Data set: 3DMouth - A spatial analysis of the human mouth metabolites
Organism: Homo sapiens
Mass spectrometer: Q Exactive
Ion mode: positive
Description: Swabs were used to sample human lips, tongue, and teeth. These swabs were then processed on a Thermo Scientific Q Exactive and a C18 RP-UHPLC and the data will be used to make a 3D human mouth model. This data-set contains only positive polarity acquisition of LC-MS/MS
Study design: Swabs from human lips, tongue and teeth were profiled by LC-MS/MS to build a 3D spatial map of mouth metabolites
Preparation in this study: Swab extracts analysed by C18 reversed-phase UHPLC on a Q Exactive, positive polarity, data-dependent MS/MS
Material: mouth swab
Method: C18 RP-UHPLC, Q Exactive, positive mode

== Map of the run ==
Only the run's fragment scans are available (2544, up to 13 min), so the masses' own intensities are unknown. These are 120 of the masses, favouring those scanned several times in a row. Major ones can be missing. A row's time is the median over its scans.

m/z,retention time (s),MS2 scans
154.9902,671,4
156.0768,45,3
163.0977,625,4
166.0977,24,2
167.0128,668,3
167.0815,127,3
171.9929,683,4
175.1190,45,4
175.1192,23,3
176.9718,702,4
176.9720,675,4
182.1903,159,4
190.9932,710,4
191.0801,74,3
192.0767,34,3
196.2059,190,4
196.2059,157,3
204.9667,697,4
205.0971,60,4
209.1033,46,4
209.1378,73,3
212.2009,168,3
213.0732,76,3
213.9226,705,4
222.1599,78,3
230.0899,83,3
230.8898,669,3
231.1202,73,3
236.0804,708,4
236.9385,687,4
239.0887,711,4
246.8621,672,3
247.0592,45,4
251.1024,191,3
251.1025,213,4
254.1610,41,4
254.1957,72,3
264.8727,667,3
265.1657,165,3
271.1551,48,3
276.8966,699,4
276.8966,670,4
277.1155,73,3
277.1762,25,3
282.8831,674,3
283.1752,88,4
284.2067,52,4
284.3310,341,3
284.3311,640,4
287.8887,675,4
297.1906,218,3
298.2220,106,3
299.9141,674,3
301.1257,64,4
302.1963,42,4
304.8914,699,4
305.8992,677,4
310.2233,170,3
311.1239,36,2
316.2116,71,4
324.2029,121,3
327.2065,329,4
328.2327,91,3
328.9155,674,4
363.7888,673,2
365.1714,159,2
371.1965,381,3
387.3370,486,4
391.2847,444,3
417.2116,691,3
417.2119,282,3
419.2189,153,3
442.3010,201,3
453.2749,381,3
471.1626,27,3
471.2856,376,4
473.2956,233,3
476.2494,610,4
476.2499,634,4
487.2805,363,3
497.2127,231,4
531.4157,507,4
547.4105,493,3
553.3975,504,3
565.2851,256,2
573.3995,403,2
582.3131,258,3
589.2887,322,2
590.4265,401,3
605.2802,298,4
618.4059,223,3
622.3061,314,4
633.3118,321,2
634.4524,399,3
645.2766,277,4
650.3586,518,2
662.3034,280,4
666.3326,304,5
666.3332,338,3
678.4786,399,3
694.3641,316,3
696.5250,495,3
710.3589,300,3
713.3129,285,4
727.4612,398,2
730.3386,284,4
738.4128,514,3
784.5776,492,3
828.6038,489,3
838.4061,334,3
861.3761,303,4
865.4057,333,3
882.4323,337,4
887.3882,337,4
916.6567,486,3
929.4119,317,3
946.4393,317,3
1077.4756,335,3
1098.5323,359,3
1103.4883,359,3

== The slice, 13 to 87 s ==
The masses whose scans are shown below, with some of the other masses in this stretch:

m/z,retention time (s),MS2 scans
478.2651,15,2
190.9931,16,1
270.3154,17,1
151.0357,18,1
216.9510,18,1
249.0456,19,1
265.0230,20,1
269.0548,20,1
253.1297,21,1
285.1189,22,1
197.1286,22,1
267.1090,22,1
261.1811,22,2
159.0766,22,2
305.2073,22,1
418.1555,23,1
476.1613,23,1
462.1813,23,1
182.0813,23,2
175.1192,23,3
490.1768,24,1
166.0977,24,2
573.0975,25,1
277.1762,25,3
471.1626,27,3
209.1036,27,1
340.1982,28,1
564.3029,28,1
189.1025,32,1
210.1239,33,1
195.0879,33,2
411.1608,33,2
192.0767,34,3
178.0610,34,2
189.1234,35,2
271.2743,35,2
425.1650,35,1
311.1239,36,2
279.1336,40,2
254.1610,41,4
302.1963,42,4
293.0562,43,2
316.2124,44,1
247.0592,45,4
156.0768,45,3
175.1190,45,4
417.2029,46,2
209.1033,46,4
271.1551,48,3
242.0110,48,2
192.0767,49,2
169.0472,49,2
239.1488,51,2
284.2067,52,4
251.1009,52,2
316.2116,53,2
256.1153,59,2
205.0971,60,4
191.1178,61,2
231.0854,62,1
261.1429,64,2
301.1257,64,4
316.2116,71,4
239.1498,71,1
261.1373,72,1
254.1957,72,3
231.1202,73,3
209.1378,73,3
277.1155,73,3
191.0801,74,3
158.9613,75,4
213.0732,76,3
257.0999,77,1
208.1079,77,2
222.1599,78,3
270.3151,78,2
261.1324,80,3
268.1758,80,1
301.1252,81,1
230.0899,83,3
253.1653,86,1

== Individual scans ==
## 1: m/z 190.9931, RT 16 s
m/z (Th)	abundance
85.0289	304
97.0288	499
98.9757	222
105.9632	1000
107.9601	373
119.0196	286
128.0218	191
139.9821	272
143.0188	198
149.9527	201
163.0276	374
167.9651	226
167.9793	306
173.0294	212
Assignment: Reads as inorganic or metal-containing ion. This scan alone may not settle the call. (p = 0.78)

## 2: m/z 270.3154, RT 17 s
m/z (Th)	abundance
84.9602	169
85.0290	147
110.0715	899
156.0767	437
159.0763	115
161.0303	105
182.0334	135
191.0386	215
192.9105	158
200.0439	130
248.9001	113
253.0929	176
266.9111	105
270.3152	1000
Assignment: Tentative composition C18H40N+. This scan alone may not settle the call. Some main peaks are unassigned, so the spectrum may be mixed.

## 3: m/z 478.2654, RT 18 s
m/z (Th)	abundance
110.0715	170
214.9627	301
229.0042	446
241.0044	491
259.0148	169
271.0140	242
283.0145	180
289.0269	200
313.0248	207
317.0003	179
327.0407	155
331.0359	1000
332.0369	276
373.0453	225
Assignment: Fragments with one fitting formula: 110.0715 C5H8N3+. Commonly read as 110.0715 (histidine immonium), though other structures fit. Formula: undetermined. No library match.

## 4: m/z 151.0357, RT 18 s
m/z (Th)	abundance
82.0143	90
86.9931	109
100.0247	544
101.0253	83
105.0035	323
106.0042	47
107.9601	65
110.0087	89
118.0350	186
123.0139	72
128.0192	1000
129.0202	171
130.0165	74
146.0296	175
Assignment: Probably not a sample metabolite as such: magnesium adduct ion, MgC5H7N2O2+. (p = 0.79)

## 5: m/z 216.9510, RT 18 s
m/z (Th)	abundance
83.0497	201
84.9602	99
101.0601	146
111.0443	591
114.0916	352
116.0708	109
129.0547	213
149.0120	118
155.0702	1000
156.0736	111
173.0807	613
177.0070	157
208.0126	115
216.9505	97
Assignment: Formula: undetermined. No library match.

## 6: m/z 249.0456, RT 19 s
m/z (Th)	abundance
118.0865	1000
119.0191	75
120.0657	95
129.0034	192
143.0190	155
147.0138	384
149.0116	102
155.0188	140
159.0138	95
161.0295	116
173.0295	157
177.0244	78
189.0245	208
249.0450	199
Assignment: Precursor loses C2H4O2 to 189.0245. Formula candidates: C9H14ClN2O2S+, score 0.27; C8H14N2O3PS+, score 0.19. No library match.

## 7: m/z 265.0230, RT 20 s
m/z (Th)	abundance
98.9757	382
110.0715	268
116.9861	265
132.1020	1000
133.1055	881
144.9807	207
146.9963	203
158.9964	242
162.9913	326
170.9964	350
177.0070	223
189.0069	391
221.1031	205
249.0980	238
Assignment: Reads as metal adduct ion. (p = 0.57)

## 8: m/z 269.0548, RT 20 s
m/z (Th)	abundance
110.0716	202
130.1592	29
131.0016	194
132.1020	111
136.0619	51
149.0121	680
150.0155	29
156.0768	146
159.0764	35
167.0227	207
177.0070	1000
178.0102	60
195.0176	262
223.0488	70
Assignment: Reads as metal adduct ion. (p = 0.77)

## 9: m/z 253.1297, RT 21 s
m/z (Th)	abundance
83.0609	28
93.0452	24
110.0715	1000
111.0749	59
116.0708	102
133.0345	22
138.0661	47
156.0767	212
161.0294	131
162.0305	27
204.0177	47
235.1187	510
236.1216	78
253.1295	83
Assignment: Tentatively Histidylproline, NC(Cc1c[nH]cn1)C(=O)N1CCCC1C(=O)O or a related isomer (C11H16N4O3, [M+H]+). (p = 0.53). Class: Carboxylic acids and derivatives.
Peak formulas, by exact mass:
  110.0715: C5H8N3+
  116.0708: C5H10NO2+
  138.0661: C6H8N3O+
  156.0767: C6H10N3O2+
  235.1187: C11H15N4O2+
  253.1295: precursor

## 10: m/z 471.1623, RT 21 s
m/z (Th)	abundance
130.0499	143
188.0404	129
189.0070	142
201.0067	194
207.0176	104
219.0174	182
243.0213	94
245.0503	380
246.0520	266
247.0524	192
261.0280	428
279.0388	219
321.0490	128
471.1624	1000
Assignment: Tentative composition C20H32KO10+. Another ion of the same compound would help confirm this.

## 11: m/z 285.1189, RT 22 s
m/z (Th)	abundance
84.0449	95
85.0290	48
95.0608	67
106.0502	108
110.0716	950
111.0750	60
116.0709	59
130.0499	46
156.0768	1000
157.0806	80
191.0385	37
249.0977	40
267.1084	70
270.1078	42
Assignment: Likely formula C11H16N4O5 ([M+H]+, ion C11H17N4O5+). (p = 0.99). Class: Carboxylic acids and derivatives.
Ranked candidates for C11H16N4O5 [M+H]+:
  gamma-Glu-His, NC(CCC(=O)NC(Cc1cnc[nH]1)C(=O)O)C(=O)O (14%)
  other (86%)
Peak formulas, by exact mass:
  84.0449: C4H6NO+
  85.0290: C4H5O2+
  95.0608: C5H7N2+
  106.0502: C3H8NO3+
  110.0716: C5H8N3+
  116.0709: C5H10NO2+
  130.0499: C5H8NO3+
  156.0768: C6H10N3O2+
  267.1084: C11H15N4O4+

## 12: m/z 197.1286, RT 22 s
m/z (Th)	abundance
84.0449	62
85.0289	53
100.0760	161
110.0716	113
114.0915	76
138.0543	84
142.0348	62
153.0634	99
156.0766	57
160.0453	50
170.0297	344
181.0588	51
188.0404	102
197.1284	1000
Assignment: Tentative composition C10H17N2O2+.

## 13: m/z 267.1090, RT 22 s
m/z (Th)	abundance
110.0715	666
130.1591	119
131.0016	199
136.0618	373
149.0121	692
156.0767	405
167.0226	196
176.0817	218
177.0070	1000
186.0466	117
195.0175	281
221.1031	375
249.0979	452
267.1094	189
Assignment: Elutes with scan 11, and the two masses fit one molecule, C11H16N4O5, as [M+H]+ there and [M+H-H2O]+ here. The ion is then C11H15N4O4+.
Ranked candidates for C11H14N4O4 [M+H]+:
  O=C1CCC(C(=O)NC(Cc2cnc[nH]2)C(=O)O)N1 (9%)
  O=C(O)CCC1NC(=O)C(Cc2cnc[nH]2)NC1=O (in silico) (4%)
  other (87%)
Peak formulas, by exact mass:
  110.0715: C5H8N3+
  156.0767: C6H10N3O2+
  167.0226: C7H5NO4+•
  176.0817: C9H10N3O+
  221.1031: C10H13N4O2+
  249.0979: C11H13N4O3+
  267.1094: precursor

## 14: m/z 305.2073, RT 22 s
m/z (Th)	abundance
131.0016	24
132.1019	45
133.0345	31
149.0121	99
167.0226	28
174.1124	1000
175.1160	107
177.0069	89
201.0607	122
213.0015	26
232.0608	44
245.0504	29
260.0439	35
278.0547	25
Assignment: Formula candidates: C14H29N2O5+, score 0.09. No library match.

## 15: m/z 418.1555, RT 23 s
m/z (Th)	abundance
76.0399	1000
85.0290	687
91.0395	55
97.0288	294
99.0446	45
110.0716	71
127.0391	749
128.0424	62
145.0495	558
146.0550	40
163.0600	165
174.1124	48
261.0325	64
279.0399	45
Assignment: Fragments with one fitting formula: 127.0391 C6H7O3+, 110.0716 C5H8N3+, 97.0288 C5H5O2+, 91.0395 C3H7O3+, 85.0290 C4H5O2+, 76.0399 C2H6NO2+. Formula: undetermined. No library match.

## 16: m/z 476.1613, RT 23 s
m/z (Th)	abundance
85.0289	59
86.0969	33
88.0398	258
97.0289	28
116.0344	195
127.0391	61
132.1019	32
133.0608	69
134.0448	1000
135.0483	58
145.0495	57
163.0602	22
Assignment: Fragments with one fitting formula: 127.0391 C6H7O3+, 116.0344 C4H6NO3+, 88.0398 C3H6NO2+, 85.0289 C4H5O2+. Formula: undetermined. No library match.

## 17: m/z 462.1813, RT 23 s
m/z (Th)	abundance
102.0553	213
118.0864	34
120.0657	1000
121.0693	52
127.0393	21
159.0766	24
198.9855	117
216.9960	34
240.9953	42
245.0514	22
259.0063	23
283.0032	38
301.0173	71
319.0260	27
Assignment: Fragments with one fitting formula: 120.0657 C4H10NO3+, 102.0553 C4H8NO2+. Formula: undetermined. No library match.

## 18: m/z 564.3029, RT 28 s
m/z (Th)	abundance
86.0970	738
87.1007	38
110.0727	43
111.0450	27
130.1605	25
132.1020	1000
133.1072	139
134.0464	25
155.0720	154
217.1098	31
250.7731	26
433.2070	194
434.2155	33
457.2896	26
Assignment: Fragments with one fitting formula: 132.1020 C6H14NO2+, 86.0970 C5H12N+. Commonly read as 86.0970 (leucine or isoleucine immonium), though other structures fit. Formula: undetermined. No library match.

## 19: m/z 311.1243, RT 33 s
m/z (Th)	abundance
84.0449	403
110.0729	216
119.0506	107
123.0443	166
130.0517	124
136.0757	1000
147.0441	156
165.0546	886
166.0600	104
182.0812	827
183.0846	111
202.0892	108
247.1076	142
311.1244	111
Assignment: Putatively Glutamyltyrosine (C14H18N2O6, [M+H]+): NC(CCC(O)=NC(Cc1ccc(O)cc1)C(=O)O)C(=O)O Alternative with the same formula: alpha-Glutamyl-Tyrosine (NC(CCC(=O)O)C(=O)NC(Cc1ccc(O)cc1)C(=O)O). Class: Organic acids and derivatives / Carboxylic acids and derivatives.
Peak formulas, by exact mass:
  84.0449: C4H6NO+
  123.0443: C7H7O2+
  136.0757: C8H10NO+
  147.0441: C9H7O2+
  165.0546: C9H9O3+
  182.0812: C9H12NO3+
  311.1244: precursor

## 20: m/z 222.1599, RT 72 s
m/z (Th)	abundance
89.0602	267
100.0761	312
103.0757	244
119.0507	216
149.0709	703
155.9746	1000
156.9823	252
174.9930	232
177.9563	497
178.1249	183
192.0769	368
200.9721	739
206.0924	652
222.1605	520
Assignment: Likely formula C12H19N3O ([M+H]+, ion C12H20N3O+). Some main peaks are unassigned, so the spectrum may be mixed.

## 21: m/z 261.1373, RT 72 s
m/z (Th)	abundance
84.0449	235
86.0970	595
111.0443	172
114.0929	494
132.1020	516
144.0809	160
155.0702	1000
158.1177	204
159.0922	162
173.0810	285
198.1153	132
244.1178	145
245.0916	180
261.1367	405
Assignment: Fragments with one fitting formula: 159.0922 C10H11N2+, 158.1177 C8H16NO2+, 144.0809 C10H10N+, 132.1020 C6H14NO2+, 111.0443 C6H7O2+, 86.0970 C5H12N+, 84.0449 C4H6NO+. Commonly read as 159.0922 (tryptophan immonium), 86.0970 (leucine or isoleucine immonium), 84.0449 (glutamate or glutamine fragment), though other structures fit. Formula: undetermined. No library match.

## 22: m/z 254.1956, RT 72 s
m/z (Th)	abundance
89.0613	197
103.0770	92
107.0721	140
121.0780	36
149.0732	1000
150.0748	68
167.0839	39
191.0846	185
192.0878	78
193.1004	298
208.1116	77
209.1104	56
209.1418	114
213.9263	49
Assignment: Tentative composition C11H28NO5+. This scan alone may not settle the call. Some main peaks are unassigned, so the spectrum may be mixed.

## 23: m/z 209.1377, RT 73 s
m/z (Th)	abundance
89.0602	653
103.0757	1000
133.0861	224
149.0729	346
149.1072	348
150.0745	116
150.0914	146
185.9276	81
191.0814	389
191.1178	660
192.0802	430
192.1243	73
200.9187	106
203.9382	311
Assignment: Likely COCCOCCOCCOCCO (C9H20O5, [M+H]+). Some main peaks are unassigned, so the spectrum may be mixed.

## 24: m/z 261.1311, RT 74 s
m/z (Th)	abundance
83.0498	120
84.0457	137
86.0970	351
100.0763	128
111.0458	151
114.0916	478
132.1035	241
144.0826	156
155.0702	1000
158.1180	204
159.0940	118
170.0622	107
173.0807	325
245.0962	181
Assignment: Fragments with one fitting formula: 158.1180 C8H16NO2+, 114.0916 C6H12NO+, 100.0763 C5H10NO+, 86.0970 C5H12N+, 83.0498 C5H7O+. Commonly read as 86.0970 (leucine or isoleucine immonium), though other structures fit. Formula: undetermined. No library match.

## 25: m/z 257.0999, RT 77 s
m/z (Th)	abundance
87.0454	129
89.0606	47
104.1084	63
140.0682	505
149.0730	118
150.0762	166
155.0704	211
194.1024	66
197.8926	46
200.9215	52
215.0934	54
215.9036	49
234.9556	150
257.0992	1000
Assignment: Composition C10H18NaO6+; not identified further. Another ion of the same compound would help confirm this.

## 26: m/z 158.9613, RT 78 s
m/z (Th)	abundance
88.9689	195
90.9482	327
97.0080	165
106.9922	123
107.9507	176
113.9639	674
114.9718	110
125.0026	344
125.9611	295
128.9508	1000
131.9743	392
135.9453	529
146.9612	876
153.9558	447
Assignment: Reads as salt cluster ion. (p = 0.80)

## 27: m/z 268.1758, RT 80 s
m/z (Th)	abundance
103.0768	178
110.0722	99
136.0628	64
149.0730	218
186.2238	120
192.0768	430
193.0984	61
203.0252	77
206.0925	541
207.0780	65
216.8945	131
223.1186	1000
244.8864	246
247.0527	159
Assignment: Tentative composition C11H26NO6+. Some main peaks are unassigned, so the spectrum may be mixed.

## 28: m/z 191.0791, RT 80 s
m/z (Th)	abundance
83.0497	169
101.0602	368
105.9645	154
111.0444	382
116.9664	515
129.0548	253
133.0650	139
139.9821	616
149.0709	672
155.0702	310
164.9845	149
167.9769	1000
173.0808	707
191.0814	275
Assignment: Fragments with one fitting formula: 129.0548 C6H9O3+, 111.0444 C6H7O2+, 101.0602 C5H9O2+, 83.0497 C5H7O+. Formula: undetermined. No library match.

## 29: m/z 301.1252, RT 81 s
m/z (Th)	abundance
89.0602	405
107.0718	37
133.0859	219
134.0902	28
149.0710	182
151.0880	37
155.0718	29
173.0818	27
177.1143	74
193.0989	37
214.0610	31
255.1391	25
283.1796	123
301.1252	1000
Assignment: Fragments with one fitting formula: 89.0602 C4H9O2+. Commonly read as 89.0602 (polyethylene glycol unit), though other structures fit. Formula: undetermined. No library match.

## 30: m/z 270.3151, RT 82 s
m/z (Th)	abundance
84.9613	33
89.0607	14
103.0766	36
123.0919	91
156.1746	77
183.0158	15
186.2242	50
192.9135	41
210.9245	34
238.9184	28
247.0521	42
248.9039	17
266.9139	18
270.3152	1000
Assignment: Tentative composition C18H40N+. This scan alone may not settle the call.

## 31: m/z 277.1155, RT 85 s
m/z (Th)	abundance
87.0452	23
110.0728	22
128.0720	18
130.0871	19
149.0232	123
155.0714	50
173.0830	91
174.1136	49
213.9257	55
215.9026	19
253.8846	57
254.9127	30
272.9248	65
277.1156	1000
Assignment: Tentatively Cc1ccc(NC(=O)OCCOCCO)cc1N or a related isomer (C12H18N2O4, [M+Na]+). (p = 0.50). Class: Benzene and substituted derivatives. Another ion of the same compound would help confirm this.
Peak formulas, by exact mass:
  87.0452: C4H7O2+
  130.0871: C6H12NO2+
  149.0232: C8H5O3+
  173.0830: C11H11NO+•
  174.1136: C8H16NO3+
  277.1156: precursor

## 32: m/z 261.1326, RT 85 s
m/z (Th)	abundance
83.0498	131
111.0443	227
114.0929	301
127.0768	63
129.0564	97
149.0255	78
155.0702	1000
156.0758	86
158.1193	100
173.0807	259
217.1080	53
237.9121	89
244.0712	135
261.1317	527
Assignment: Probably not a sample metabolite as such: magnesium adduct ion, MgC12H19N3O2+. (p = 0.65)

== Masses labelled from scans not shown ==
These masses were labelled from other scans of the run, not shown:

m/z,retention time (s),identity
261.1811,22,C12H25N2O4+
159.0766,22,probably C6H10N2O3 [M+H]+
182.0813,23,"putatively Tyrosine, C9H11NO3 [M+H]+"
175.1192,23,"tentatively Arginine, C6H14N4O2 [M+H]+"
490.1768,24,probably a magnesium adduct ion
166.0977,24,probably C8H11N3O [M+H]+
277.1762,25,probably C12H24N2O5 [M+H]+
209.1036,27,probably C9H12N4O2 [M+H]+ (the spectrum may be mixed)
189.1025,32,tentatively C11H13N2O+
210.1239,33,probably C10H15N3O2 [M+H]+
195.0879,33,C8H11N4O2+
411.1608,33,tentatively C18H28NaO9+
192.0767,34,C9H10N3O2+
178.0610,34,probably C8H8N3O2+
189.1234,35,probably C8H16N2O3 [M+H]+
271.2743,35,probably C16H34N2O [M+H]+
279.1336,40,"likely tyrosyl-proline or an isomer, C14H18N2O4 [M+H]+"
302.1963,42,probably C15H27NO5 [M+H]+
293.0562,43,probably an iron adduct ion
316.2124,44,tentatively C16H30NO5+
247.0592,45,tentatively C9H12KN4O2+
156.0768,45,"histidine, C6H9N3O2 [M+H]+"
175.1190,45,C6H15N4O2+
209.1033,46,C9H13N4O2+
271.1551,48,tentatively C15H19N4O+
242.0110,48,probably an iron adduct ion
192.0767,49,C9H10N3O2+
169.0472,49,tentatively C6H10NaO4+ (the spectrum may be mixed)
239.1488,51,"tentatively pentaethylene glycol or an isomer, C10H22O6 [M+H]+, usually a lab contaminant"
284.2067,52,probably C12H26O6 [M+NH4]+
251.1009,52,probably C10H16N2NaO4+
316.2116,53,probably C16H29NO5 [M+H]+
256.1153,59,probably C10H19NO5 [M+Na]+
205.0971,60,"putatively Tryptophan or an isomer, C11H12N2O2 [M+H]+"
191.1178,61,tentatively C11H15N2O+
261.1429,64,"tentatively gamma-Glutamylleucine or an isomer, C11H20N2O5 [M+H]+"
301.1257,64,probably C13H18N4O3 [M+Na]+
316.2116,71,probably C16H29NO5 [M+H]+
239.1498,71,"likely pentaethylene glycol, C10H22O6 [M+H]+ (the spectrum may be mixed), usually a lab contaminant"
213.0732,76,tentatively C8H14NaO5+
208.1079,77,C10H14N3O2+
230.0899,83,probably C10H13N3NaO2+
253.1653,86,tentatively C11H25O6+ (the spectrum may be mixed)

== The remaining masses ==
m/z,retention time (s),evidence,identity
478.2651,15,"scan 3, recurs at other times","no label (perhaps background, or a peak's tail)"
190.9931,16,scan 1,probably an inorganic or metal-containing ion
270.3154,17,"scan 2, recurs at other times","tentatively C18H40N+ (the spectrum may be mixed) (perhaps background, or a peak's tail)"
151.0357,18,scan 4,probably a magnesium adduct ion
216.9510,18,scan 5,no label
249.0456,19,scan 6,no label
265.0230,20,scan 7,probably a metal adduct ion
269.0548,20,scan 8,probably a metal adduct ion
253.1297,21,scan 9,"tentatively Histidylproline or an isomer, C11H16N4O3 [M+H]+"
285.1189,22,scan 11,probably C11H16N4O5 [M+H]+
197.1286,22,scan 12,tentatively C10H17N2O2+
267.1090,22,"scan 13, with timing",probably [M+H-H2O]+ of the molecule that gives 285.1189 (C11H16N4O5)
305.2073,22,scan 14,no label
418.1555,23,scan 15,no label
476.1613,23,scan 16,no label
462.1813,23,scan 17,no label
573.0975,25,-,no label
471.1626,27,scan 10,tentatively C20H32KO10+
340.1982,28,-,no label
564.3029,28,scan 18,no label
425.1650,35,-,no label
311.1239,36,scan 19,"putatively Glutamyltyrosine or an isomer, C14H18N2O6 [M+H]+"
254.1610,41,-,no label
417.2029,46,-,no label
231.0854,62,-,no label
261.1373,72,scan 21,no label
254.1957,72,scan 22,tentatively C11H28NO5+ (the spectrum may be mixed)
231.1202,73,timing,"probably [M+Na]+ of the molecule that gives 209.1378 (likely COCCOCCOCCOCCO), usually a lab contaminant"
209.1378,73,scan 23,"likely COCCOCCOCCOCCO, C9H20O5 [M+H]+ (the spectrum may be mixed), usually a lab contaminant"
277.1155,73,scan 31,"tentatively Cc1ccc(NC(=O)OCCOCCO)cc1N or an isomer, C12H18N2O4 [M+Na]+"
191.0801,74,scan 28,no label
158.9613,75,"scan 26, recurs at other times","probably a salt cluster ion (perhaps background, or a peak's tail)"
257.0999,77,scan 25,probably C10H18NaO6+
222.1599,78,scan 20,probably C12H19N3O [M+H]+ (the spectrum may be mixed)
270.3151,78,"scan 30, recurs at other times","tentatively C18H40N+ (perhaps background, or a peak's tail)"
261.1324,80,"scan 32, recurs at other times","probably a magnesium adduct ion (perhaps background, or a peak's tail)"
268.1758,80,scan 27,tentatively C11H26NO6+ (the spectrum may be mixed)
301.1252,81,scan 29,no label

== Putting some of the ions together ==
- At 22 s, 2 masses probably come from one molecule, C11H16N4O5: 285.1189 [M+H]+ and 267.1090 [M+H-H2O]+.
- At 73 s, 2 masses probably come from one molecule, likely COCCOCCOCCOCCO (C9H20O5), usually a lab contaminant: 209.1378 [M+H]+ and 231.1202 [M+Na]+.